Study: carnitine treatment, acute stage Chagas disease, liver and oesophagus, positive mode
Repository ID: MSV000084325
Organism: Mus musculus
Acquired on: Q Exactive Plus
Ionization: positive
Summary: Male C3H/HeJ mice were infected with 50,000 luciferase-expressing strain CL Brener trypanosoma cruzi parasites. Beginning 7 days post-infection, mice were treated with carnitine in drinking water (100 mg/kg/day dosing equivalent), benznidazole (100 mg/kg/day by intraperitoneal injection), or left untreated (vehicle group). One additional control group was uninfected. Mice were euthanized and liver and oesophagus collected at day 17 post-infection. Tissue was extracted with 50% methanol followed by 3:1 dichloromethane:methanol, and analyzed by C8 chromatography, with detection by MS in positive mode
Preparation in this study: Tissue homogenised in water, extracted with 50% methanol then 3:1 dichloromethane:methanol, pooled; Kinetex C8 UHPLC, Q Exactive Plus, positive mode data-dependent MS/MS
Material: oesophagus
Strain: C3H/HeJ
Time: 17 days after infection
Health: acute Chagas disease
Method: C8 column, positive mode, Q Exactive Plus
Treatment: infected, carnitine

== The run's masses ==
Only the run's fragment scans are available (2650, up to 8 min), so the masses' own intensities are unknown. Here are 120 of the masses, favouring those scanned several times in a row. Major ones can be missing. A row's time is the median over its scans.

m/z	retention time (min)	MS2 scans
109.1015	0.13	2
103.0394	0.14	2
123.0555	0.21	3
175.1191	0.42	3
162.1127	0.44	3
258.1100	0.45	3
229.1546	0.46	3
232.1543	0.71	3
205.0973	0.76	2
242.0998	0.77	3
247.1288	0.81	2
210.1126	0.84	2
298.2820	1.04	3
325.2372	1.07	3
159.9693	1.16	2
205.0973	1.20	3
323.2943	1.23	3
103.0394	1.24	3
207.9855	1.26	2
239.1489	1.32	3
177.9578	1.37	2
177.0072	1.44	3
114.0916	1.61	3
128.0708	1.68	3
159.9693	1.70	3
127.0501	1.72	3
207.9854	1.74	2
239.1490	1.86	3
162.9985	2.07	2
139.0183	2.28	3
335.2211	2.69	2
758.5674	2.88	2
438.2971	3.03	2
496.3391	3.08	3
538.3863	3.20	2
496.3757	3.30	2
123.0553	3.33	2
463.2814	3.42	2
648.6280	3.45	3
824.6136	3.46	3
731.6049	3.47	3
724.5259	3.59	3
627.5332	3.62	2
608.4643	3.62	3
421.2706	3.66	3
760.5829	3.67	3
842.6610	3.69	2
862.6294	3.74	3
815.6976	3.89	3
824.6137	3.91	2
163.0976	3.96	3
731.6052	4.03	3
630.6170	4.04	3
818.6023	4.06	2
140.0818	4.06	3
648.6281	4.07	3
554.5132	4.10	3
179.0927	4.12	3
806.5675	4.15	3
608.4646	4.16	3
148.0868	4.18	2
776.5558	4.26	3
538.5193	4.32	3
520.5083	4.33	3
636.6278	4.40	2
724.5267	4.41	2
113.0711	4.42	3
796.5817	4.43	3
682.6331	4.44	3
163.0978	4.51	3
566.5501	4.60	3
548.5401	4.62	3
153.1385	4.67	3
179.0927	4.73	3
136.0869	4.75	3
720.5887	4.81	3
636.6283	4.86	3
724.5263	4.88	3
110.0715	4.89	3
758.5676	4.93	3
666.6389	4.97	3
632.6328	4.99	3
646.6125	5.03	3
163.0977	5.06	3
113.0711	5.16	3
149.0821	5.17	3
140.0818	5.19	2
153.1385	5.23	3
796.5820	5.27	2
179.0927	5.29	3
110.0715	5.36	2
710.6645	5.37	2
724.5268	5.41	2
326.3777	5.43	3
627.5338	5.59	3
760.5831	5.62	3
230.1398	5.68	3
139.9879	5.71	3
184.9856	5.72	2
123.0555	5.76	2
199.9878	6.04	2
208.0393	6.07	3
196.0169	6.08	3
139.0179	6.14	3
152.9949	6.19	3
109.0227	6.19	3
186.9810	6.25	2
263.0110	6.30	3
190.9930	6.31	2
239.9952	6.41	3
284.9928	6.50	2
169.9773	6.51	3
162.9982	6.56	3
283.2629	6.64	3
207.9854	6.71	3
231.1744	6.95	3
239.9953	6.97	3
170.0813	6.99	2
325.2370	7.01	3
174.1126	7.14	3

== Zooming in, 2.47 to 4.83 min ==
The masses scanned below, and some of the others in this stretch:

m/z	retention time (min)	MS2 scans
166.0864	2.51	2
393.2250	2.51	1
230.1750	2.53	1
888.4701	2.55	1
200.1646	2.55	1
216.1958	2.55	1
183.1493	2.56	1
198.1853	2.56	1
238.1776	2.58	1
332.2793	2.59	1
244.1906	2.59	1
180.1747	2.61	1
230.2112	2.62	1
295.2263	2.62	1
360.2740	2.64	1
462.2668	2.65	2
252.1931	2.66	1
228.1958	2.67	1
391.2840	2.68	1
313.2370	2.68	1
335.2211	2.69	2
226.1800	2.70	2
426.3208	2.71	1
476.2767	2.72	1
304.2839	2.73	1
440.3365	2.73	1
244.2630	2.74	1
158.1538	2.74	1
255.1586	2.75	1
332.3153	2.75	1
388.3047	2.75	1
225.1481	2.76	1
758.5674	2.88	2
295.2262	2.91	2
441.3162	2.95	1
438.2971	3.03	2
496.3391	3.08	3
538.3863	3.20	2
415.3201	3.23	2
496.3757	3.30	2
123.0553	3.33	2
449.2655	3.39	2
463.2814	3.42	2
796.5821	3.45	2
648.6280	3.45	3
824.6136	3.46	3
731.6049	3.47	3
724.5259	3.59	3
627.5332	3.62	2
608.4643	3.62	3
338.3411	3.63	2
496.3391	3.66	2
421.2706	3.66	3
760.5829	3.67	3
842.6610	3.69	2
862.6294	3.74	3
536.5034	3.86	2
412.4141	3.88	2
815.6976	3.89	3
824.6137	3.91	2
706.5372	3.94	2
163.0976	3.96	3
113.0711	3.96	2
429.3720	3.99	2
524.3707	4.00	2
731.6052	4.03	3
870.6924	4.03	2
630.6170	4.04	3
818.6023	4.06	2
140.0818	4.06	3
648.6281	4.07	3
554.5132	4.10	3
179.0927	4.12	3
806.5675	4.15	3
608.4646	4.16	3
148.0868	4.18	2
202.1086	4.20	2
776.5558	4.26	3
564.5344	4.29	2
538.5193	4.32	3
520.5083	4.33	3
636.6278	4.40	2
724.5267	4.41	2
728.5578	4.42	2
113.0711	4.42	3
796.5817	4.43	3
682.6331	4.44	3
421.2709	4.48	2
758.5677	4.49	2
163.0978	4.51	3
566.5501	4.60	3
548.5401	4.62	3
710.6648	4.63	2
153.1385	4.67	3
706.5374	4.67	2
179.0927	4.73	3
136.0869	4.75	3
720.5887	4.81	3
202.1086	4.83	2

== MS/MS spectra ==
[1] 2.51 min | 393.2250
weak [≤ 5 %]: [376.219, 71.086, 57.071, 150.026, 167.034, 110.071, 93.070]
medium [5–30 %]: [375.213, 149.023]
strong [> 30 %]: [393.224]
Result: Likely formula C20H34O6 ([M+Na]+, ion C20H34NaO6+).
Assigned peaks:
  393.224 = C20H34NaO6+ precursor
  375.213 = C20H32NaO5+ (loss of H2O)
  167.034 = C8H7O4+
  149.023 = C8H5O3+
  93.070 = C7H9+
  71.086 = C5H11+
  57.071 = C4H9+

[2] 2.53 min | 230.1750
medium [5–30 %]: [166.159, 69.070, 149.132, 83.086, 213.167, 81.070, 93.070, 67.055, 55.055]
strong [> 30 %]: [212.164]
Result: Likely formula C12H23NO3 ([M+H]+, ion C12H24NO3+). Class: Fatty Acyls.
Assigned peaks:
  212.164 = C12H22NO2+ (loss of H2O)
  166.159 = C11H20N+ (loss of CH2O2 + H2O)
  149.132 = C11H17+
  93.070 = C7H9+
  83.086 = C6H11+
  81.070 = C6H9+
  69.070 = C5H9+
  67.055 = C5H7+
  55.055 = C4H7+
Ranked candidates for C12H23NO3 [M+H]+:
  12-amino-12-oxododecanoic acid, NC(=O)CCCCCCCCCCC(=O)O (in silico) 0.21
  something else 0.79

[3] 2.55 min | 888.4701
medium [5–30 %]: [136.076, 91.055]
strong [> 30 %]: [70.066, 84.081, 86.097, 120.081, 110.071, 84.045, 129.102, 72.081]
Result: Low-mass fragments fit 120.081 C8H10N+, 110.071 C5H8N3+, 91.055 C7H7+, 86.097 C5H12N+, 84.081 C5H10N+, 84.045 C4H6NO+, 72.081 C4H10N+, 70.066 C4H8N+. Possible markers: 120.081 (phenylalanine immonium), 110.071 (histidine immonium), 86.097 (leucine or isoleucine immonium).

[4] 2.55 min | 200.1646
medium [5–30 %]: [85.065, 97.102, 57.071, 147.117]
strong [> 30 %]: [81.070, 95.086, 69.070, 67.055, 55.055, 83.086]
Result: Likely formula C11H18O2 ([M+NH4]+, ion C11H22NO2+).
Assigned peaks:
  147.117 = C11H15+ (loss of 2 H2O + NH3)
  97.102 = C7H13+
  95.086 = C7H11+
  85.065 = C5H9O+
  83.086 = C6H11+
  81.070 = C6H9+
  69.070 = C5H9+
  67.055 = C5H7+
  57.071 = C4H9+
  55.055 = C4H7+

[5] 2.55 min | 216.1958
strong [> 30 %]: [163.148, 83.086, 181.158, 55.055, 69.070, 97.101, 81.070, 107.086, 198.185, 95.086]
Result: Ion formula C12H26NO2+; adduct and structure open. Class: Fatty Acyls.
Assigned peaks:
  198.185 = C12H24NO+ (loss of H2O)
  181.158 = C12H21O+ (loss of H2O + NH3)
  163.148 = C12H19+ (loss of 2 H2O + NH3)
  107.086 = C8H11+
  97.101 = C7H13+
  95.086 = C7H11+
  83.086 = C6H11+
  81.070 = C6H9+
  69.070 = C5H9+
  55.055 = C4H7+

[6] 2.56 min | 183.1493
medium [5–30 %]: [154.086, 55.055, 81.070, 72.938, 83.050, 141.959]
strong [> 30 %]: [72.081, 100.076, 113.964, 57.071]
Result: Ion formula C10H19N2O+; adduct and structure open.
Assigned peaks:
  100.076 = C5H10NO+ (loss of C5H9N)
  83.050 = C5H7O+
  81.070 = C6H9+
  72.081 = C4H10N+
  57.071 = C4H9+
  55.055 = C4H7+

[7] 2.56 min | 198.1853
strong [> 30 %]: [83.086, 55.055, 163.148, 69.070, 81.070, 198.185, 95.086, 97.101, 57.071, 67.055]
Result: Ion formula C12H24NO+; adduct and structure open. Class: Fatty Acyls.
Assigned peaks:
  198.185 = C12H24NO+ precursor
  163.148 = C12H19+ (loss of H2O + NH3)
  97.101 = C7H13+
  95.086 = C7H11+
  83.086 = C6H11+
  81.070 = C6H9+
  69.070 = C5H9+
  67.055 = C5H7+
  57.071 = C4H9+
  55.055 = C4H7+

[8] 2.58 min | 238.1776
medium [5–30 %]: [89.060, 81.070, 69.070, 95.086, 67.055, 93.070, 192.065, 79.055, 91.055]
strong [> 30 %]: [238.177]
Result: Ion formula C12H25NNaO2+; adduct and structure open. This ion alone may not settle the call.
Assigned peaks:
  238.177 = C12H25NNaO2+ precursor
  95.086 = C7H11+
  93.070 = C7H9+
  91.055 = C7H7+
  81.070 = C6H9+
  79.055 = C6H7+
  69.070 = C5H9+
  67.055 = C5H7+

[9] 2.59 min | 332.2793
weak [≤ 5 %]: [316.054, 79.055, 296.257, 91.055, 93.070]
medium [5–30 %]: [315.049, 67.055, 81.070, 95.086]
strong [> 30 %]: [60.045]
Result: Likely formula C18H37NO4 ([M+H]+, ion C18H38NO4+).
Assigned peaks:
  95.086 = C7H11+
  81.070 = C6H9+
  79.055 = C6H7+
  67.055 = C5H7+
  60.045 = C2H6NO+

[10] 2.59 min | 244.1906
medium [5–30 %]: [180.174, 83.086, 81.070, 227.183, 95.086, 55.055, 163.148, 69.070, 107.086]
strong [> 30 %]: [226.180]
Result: Likely formula C13H25NO3 ([M+H]+, ion C13H26NO3+). Class: Fatty Acyls.
Assigned peaks:
  226.180 = C13H24NO2+ (loss of H2O)
  180.174 = C12H22N+ (loss of CH2O2 + H2O)
  163.148 = C12H19+
  107.086 = C8H11+
  95.086 = C7H11+
  83.086 = C6H11+
  81.070 = C6H9+
  69.070 = C5H9+
  55.055 = C4H7+
Ranked candidates for C13H25NO3 [M+H]+:
  13-amino-13-oxotridecanoic acid, NC(=O)CCCCCCCCCCCC(=O)O (in silico) 0.21
  something else 0.79

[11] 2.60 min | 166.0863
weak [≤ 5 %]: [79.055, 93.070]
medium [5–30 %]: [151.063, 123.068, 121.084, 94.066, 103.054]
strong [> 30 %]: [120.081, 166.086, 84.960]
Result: Likely formula C9H11NO2 ([M+H]+, ion C9H12NO2+).
Assigned peaks:
  166.086 = C9H12NO2+ precursor
  151.063 = C8H9NO2+•
  123.068 = C7H9NO+•
  120.081 = C8H10N+ (loss of CH2O2)
  103.054 = C8H7+ (loss of CH5NO2)
  94.066 = C6H8N+ (loss of C3H4O2)
  93.070 = C7H9+ (loss of C2H3NO2)
  79.055 = C6H7+ (loss of C3H5NO2)
Ranked candidates for C9H11NO2 [M+H]+:
  Phenylalanine, NC(Cc1ccccc1)C(=O)O 0.48
  something else 0.52

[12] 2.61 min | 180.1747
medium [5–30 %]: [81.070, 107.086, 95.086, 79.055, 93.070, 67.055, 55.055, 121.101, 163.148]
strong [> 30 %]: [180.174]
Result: Ion formula C12H22N+; adduct and structure open.
Assigned peaks:
  180.174 = C12H22N+ precursor
  163.148 = C12H19+ (loss of NH3)
  121.101 = C9H13+ (loss of C3H9N)
  107.086 = C8H11+ (loss of C4H11N)
  95.086 = C7H11+ (loss of C5H11N)
  93.070 = C7H9+ (loss of C5H13N)
  81.070 = C6H9+ (loss of C6H13N)
  79.055 = C6H7+
  67.055 = C5H7+
  55.055 = C4H7+

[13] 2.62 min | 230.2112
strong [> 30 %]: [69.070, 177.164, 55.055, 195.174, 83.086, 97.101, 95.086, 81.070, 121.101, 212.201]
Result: Likely formula C13H27NO2 ([M+H]+, ion C13H28NO2+). Class: Fatty Acyls.
Assigned peaks:
  212.201 = C13H26NO+ (loss of H2O)
  195.174 = C13H23O+ (loss of H2O + NH3)
  177.164 = C13H21+ (loss of 2 H2O + NH3)
  121.101 = C9H13+
  97.101 = C7H13+
  95.086 = C7H11+
  83.086 = C6H11+
  81.070 = C6H9+
  69.070 = C5H9+
  55.055 = C4H7+
Ranked candidates for C13H27NO2 [M+H]+:
  NC(=O)CCCCCCCCCCCCO (in silico) 0.07
  13-amino-tridecanoic acid, NCCCCCCCCCCCCC(=O)O 0.05
  12-aminotridecanoic acid, CC(N)CCCCCCCCCCC(=O)O 0.05
  something else 0.83

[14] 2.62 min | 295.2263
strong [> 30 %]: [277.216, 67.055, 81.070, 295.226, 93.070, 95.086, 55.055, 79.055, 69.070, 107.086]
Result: Ion formula C18H31O3+; adduct and structure open.
Assigned peaks:
  295.226 = C18H31O3+ precursor
  277.216 = C18H29O2+ (loss of H2O)
  107.086 = C8H11+
  95.086 = C7H11+
  93.070 = C7H9+
  81.070 = C6H9+
  79.055 = C6H7+
  69.070 = C5H9+
  67.055 = C5H7+
  55.055 = C4H7+

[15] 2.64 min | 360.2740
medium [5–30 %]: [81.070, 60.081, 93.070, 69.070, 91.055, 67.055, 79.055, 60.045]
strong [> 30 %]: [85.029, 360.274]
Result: Level 3: CAR 12:0;O | C19H37NO5 | [M+H]+. Only the carbons, unsaturation and extra oxygens of the chain are known.
Assigned peaks:
  360.274 = C19H38NO5+ precursor
  93.070 = C7H9+
  91.055 = C7H7+
  85.029 = C4H5O2+
  81.070 = C6H9+
  79.055 = C6H7+
  69.070 = C5H9+
  67.055 = C5H7+
  60.081 = C3H10N+
  60.045 = C2H6NO+

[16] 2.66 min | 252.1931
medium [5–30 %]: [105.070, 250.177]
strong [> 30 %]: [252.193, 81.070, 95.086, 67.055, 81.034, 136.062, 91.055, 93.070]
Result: Elutes with scan 13, and the two masses fit one molecule, C13H27NO2, as [M+H]+ there and [M+Na]+ here. The ion is then C13H27NNaO2+.
Assigned peaks:
  252.193 = C13H27NNaO2+ precursor
  105.070 = C8H9+
  95.086 = C7H11+
  93.070 = C7H9+
  91.055 = C7H7+
  81.070 = C6H9+
  81.034 = C5H5O+
  67.055 = C5H7+

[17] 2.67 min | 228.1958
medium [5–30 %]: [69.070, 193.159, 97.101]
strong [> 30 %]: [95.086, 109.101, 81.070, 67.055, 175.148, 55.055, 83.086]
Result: Best ion formula, uncertain: C13H26NO2+.
Assigned peaks:
  193.159 = C13H21O+ (loss of H2O + NH3)
  175.148 = C13H19+ (loss of 2 H2O + NH3)
  109.101 = C8H13+
  97.101 = C7H13+
  95.086 = C7H11+
  83.086 = C6H11+
  81.070 = C6H9+
  69.070 = C5H9+
  67.055 = C5H7+
  55.055 = C4H7+

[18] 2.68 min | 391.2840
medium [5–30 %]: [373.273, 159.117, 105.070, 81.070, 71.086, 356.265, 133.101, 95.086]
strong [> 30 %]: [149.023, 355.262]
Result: Ion formula C24H39O4+; adduct and structure open. Class: Steroids and steroid derivatives.
Assigned peaks:
  373.273 = C24H37O3+ (loss of H2O)
  355.262 = C24H35O2+ (loss of 2 H2O)
  159.117 = C12H15+
  149.023 = C8H5O3+
  133.101 = C10H13+
  105.070 = C8H9+
  95.086 = C7H11+
  81.070 = C6H9+
  71.086 = C5H11+

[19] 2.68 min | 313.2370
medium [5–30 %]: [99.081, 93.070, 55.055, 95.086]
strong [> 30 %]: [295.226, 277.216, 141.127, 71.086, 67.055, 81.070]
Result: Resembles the [M+H]+ spectrum of FA 18:3;O (m/z 295.2268); the precursor differs by +H2O. 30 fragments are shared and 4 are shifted. That gives C18H33O4+. Treat the relationship as a lead only.
Assigned peaks:
  295.226 = C18H31O3+ (loss of H2O)
  277.216 = C18H29O2+ (loss of 2 H2O)
  141.127 = C9H17O+
  99.081 = C6H11O+
  95.086 = C7H11+
  93.070 = C7H9+
  81.070 = C6H9+
  71.086 = C5H11+
  67.055 = C5H7+
  55.055 = C4H7+

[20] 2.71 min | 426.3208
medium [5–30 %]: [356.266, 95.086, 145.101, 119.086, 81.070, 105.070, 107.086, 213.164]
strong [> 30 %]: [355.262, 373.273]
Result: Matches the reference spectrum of cholic acid. Formula C24H40O5, ion [M+NH4]+, structure C1C(O)CCC2(C)C1CC(O)C1C2CC(O)C2(C)C(C(C)CCC(=O)O)CCC12. Isomers are not excluded. Belongs to Lipids and lipid-like molecules > Steroids and steroid derivatives.
Assigned peaks:
  373.273 = C24H37O3+ (loss of 2 H2O + NH3)
  355.262 = C24H35O2+
  213.164 = C16H21+
  145.101 = C11H13+
  119.086 = C9H11+
  107.086 = C8H11+
  105.070 = C8H9+
  95.086 = C7H11+
  81.070 = C6H9+

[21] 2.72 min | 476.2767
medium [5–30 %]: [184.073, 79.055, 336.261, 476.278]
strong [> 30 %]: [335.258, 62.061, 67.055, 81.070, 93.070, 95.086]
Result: Ion formula C23H43NO7P+; adduct and structure open. Class: Glycerophospholipids.
Assigned peaks:
  476.278 = C23H43NO7P+ precursor
  335.258 = C21H35O3+
  184.073 = C5H15NO4P+
  95.086 = C7H11+
  93.070 = C7H9+
  81.070 = C6H9+
  79.055 = C6H7+
  67.055 = C5H7+
  62.061 = C2H8NO+

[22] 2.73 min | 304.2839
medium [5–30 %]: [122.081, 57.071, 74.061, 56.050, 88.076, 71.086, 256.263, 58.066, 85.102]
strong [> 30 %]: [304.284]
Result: Ion formula C17H38NO3+; adduct and structure open. Class: Organonitrogen compounds.
Assigned peaks:
  304.284 = C17H38NO3+ precursor
  256.263 = C16H34NO+ (loss of CH4O2)
  122.081 = C4H12NO3+
  88.076 = C4H10NO+
  85.102 = C6H13+
  74.061 = C3H8NO+
  71.086 = C5H11+
  58.066 = C3H8N+
  57.071 = C4H9+
  56.050 = C3H6N+

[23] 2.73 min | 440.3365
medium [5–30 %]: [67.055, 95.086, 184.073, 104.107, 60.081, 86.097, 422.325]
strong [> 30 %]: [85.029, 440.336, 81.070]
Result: acylcarnitine; CAR 18:2;O; C25H45NO5; [M+H]+. Only the carbons, unsaturation and extra oxygens of the chain are known.
Assigned peaks:
  440.336 = C25H46NO5+ precursor
  104.107 = C5H14NO+
  95.086 = C7H11+
  86.097 = C5H12N+
  85.029 = C4H5O2+
  81.070 = C6H9+
  67.055 = C5H7+
  60.081 = C3H10N+

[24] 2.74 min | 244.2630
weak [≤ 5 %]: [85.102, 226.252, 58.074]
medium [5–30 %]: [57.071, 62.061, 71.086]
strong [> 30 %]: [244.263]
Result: Likely formula C15H33NO ([M+H]+, ion C15H34NO+).
Assigned peaks:
  244.263 = C15H34NO+ precursor
  226.252 = C15H32N+ (loss of H2O)
  85.102 = C6H13+
  71.086 = C5H11+
  62.061 = C2H8NO+
  57.071 = C4H9+
Ranked candidates for C15H33NO [M+H]+:
  2-(tridecan-2-ylamino)ethanol, CCCCCCCCCCCC(C)NCCO 0.16
  something else 0.84

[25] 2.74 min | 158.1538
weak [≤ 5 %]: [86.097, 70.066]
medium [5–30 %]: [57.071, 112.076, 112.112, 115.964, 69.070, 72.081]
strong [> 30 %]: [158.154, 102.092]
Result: Likely formula C9H19NO ([M+H]+, ion C9H20NO+).
Assigned peaks:
  158.154 = C9H20NO+ precursor
  112.112 = C7H14N+ (loss of C2H6O)
  102.092 = C5H12NO+ (loss of C4H8)
  86.097 = C5H12N+ (loss of C4H8O)
  72.081 = C4H10N+ (loss of C5H10O)
  70.066 = C4H8N+ (loss of C5H12O)
  69.070 = C5H9+ (loss of C4H11NO)
  57.071 = C4H9+
Ranked candidates for C9H19NO [M+H]+:
  N,N-dibutylformamide, CCCCN(C=O)CCCC 0.12
  N-(2-methylpropyl)pentanamide, CCCCC(=O)NCC(C)C 0.04
  something else 0.84

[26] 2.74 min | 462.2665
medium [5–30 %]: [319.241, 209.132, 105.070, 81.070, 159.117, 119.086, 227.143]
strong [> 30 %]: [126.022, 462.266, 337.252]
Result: Level 3: related to the [M+H-2H2O]+ ion of Taurocholic acid, CC(CCC(=O)NCCS(=O)(=O)O)C1CCC2C3C(O)CC4CC(O)CCC4(C)C3CC(O)C12C, with -H2O (-18.0106 Da). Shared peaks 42, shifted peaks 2. That gives C26H40NO4S+.
Assigned peaks:
  462.266 = C26H40NO4S+ precursor
  337.252 = C24H33O+
  319.241 = C24H31+
  209.132 = C16H17+
  159.117 = C12H15+
  126.022 = C2H8NO3S+
  119.086 = C9H11+
  105.070 = C8H9+
  81.070 = C6H9+

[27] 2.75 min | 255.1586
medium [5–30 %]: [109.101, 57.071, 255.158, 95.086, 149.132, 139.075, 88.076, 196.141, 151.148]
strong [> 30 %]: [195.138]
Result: Ion formula C14H23O4+; adduct and structure open.
Assigned peaks:
  255.158 = C14H23O4+ precursor
  195.138 = C12H19O2+ (loss of C2H4O2)
  151.148 = C11H19+
  149.132 = C11H17+
  139.075 = C8H11O2+
  109.101 = C8H13+
  95.086 = C7H11+
  57.071 = C4H9+

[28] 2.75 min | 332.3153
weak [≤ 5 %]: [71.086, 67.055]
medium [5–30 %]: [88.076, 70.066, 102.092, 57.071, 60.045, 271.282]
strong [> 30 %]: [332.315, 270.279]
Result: Best ion formula, uncertain: C19H42NO3+.
Assigned peaks:
  332.315 = C19H42NO3+ precursor
  270.279 = C17H36NO+ (loss of C2H6O2)
  71.086 = C5H11+
  67.055 = C5H7+
  57.071 = C4H9+

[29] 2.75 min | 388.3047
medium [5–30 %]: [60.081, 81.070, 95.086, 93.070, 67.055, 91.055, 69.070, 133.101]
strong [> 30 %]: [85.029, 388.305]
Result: CAR 14:0;O, C21H41NO5, [M+H]+; acylcarnitine by its class-specific fragments.
Assigned peaks:
  388.305 = C21H42NO5+ precursor
  133.101 = C10H13+
  95.086 = C7H11+
  93.070 = C7H9+
  91.055 = C7H7+
  85.029 = C4H5O2+
  81.070 = C6H9+
  69.070 = C5H9+
  67.055 = C5H7+
  60.081 = C3H10N+

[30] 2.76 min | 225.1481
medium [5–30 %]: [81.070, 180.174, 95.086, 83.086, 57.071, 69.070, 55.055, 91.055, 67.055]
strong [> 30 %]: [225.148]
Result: Ion formula C13H21O3+; adduct and structure open.
Assigned peaks:
  225.148 = C13H21O3+ precursor
  95.086 = C7H11+
  91.055 = C7H7+
  83.086 = C6H11+
  81.070 = C6H9+
  69.070 = C5H9+
  67.055 = C5H7+
  57.071 = C4H9+
  55.055 = C4H7+

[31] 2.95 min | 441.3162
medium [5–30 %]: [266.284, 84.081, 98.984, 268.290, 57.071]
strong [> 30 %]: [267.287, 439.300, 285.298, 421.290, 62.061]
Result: Low-mass fragments fit 84.081 C5H10N+, 62.061 C2H8NO+, 57.071 C4H9+. Possible markers: 84.081 (lysine or pipecolate immonium).

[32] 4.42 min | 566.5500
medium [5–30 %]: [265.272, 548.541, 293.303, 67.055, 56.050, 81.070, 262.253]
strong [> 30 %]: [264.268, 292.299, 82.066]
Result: Lipid: Cer 36:1;O2 (C36H71NO3, [M+H]+).
Assigned peaks:
  548.541 = C36H70NO2+ (loss of H2O)
  292.299 = C20H38N+
  264.268 = C18H34N+
  262.253 = C18H32N+
  82.066 = C5H8N+
  81.070 = C6H9+
  67.055 = C5H7+
  56.050 = C3H6N+

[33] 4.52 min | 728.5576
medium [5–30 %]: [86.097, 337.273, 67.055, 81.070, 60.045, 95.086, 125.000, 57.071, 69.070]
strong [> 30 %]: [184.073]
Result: Best ion formula, uncertain: C41H79NO7P+.
Assigned peaks:
  337.273 = C21H37O3+
  184.073 = C5H15NO4P+
  125.000 = C2H6O4P+
  95.086 = C7H11+
  86.097 = C5H12N+
  81.070 = C6H9+
  69.070 = C5H9+
  67.055 = C5H7+
  60.045 = C2H6NO+
  57.071 = C4H9+

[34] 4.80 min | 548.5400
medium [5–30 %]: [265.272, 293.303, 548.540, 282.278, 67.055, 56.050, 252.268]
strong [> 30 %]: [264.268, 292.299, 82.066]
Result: This mass peaks at the same time as that of scan 32, and the two masses fit one molecule, C36H71NO3, as [M+H]+ there and [M+H-H2O]+ here. The ion is then C36H70NO2+.
Assigned peaks:
  548.540 = C36H70NO2+ precursor
  292.299 = C20H38N+
  282.278 = C18H36NO+
  264.268 = C18H34N+
  252.268 = C17H34N+
  82.066 = C5H8N+
  67.055 = C5H7+
  56.050 = C3H6N+

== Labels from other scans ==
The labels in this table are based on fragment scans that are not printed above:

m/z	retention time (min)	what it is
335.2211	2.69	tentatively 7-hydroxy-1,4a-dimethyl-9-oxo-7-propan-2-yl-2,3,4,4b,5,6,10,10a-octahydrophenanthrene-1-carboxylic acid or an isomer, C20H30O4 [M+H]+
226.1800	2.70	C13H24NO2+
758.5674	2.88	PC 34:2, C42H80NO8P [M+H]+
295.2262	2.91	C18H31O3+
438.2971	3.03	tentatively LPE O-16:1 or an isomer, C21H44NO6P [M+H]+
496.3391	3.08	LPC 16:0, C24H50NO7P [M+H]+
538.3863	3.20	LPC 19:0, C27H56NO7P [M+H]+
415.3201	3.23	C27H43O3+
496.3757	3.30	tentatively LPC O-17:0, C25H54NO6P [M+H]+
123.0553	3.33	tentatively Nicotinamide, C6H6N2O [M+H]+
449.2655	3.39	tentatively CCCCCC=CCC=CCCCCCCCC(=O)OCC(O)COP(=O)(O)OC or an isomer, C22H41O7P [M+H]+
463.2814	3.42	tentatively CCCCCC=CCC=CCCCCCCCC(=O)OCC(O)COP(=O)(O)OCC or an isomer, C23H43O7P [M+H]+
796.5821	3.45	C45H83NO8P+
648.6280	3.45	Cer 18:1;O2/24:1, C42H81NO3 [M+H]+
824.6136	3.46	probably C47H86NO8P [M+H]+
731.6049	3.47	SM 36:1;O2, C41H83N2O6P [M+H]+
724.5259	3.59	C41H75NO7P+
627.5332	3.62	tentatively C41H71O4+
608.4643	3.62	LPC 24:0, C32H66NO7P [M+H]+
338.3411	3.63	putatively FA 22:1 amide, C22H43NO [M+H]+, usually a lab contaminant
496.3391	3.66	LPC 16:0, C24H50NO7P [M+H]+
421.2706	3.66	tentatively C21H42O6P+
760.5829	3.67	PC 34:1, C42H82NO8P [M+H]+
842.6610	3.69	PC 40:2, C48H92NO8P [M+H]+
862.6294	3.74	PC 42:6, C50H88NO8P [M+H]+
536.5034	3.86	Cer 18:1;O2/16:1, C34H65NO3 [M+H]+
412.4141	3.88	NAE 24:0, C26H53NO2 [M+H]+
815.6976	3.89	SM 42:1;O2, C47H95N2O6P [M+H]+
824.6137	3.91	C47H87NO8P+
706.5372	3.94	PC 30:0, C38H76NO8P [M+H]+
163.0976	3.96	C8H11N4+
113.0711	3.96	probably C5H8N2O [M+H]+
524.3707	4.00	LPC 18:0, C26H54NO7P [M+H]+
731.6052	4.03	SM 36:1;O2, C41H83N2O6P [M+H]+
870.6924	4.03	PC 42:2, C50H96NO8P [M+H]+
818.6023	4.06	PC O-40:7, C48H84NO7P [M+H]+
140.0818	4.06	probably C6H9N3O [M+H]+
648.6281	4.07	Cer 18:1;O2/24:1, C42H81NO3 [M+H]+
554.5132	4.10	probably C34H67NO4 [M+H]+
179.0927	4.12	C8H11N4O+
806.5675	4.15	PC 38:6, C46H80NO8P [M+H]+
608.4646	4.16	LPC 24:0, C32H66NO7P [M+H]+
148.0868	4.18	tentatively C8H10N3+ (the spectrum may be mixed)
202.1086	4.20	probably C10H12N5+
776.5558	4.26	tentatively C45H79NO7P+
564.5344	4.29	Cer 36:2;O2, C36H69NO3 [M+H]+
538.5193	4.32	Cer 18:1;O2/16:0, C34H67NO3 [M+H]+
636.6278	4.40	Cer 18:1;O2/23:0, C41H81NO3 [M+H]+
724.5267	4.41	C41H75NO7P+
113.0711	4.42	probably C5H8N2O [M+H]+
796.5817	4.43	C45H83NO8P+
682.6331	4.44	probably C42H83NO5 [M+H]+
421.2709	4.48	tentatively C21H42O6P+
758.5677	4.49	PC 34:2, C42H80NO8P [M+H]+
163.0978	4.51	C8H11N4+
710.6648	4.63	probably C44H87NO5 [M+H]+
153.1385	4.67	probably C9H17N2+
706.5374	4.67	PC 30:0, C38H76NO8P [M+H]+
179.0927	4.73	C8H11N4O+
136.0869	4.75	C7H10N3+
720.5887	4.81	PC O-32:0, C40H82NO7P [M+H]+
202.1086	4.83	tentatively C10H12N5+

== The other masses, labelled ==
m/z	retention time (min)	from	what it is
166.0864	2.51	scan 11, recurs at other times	probably C9H11NO2 [M+H]+ (perhaps background, or a peak's tail)
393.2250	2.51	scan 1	probably C20H34O6 [M+Na]+
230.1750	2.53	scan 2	probably C12H23NO3 [M+H]+
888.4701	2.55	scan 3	unlabelled
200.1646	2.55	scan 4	probably C11H18O2 [M+NH4]+
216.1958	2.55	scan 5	C12H26NO2+
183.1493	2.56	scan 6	C10H19N2O+
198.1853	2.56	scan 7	C12H24NO+
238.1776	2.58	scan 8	probably C12H25NNaO2+
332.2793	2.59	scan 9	probably C18H37NO4 [M+H]+
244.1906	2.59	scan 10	probably C13H25NO3 [M+H]+
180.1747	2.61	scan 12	C12H22N+
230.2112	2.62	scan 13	probably C13H27NO2 [M+H]+
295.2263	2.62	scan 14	C18H31O3+
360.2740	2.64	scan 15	CAR 12:0;O, C19H37NO5 [M+H]+
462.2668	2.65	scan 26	C26H40NO4S+
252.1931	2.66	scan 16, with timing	probably [M+Na]+ of the molecule that gives 230.2112 (C13H27NO2)
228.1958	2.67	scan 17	tentatively C13H26NO2+
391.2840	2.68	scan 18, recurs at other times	C24H39O4+ (perhaps background, or a peak's tail)
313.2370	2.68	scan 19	C18H33O4+
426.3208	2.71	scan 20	putatively cholic acid, C24H40O5 [M+NH4]+
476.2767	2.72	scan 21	C23H43NO7P+
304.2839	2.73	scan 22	C17H38NO3+
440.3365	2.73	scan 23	CAR 18:2;O, C25H45NO5 [M+H]+
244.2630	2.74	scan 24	probably C15H33NO [M+H]+
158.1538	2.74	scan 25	probably C9H19NO [M+H]+
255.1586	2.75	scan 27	C14H23O4+
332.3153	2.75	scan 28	tentatively C19H42NO3+
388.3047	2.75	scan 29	CAR 14:0;O, C21H41NO5 [M+H]+
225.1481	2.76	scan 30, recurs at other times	C13H21O3+ (perhaps background, or a peak's tail)
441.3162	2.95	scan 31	unlabelled
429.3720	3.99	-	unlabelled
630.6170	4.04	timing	probably [M+H-H2O]+ of the molecule that gives 648.6281 (Cer 18:1;O2/24:1)
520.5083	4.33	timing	probably [M+H-H2O]+ of the molecule that gives 538.5193 (Cer 18:1;O2/16:0)
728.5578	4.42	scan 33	tentatively C41H79NO7P+
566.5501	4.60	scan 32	Cer 36:1;O2, C36H71NO3 [M+H]+
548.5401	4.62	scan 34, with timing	probably [M+H-H2O]+ of the molecule that gives 566.5501 (Cer 36:1;O2)

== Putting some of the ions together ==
- At 2.62 min, 2 masses probably come from one molecule, C13H27NO2: 230.2112 [M+H]+ and 252.1931 [M+Na]+.
- At 4.07 min, 2 masses probably come from one molecule, Cer 18:1;O2/24:1 (C42H81NO3): 648.6281 [M+H]+ and 630.6170 [M+H-H2O]+.
- At 4.32 min, 2 masses probably come from one molecule, Cer 18:1;O2/16:0 (C34H67NO3): 538.5193 [M+H]+ and 520.5083 [M+H-H2O]+.
- At 4.60 min, 2 masses probably come from one molecule, Cer 36:1;O2 (C36H71NO3): 566.5501 [M+H]+ and 548.5401 [M+H-H2O]+.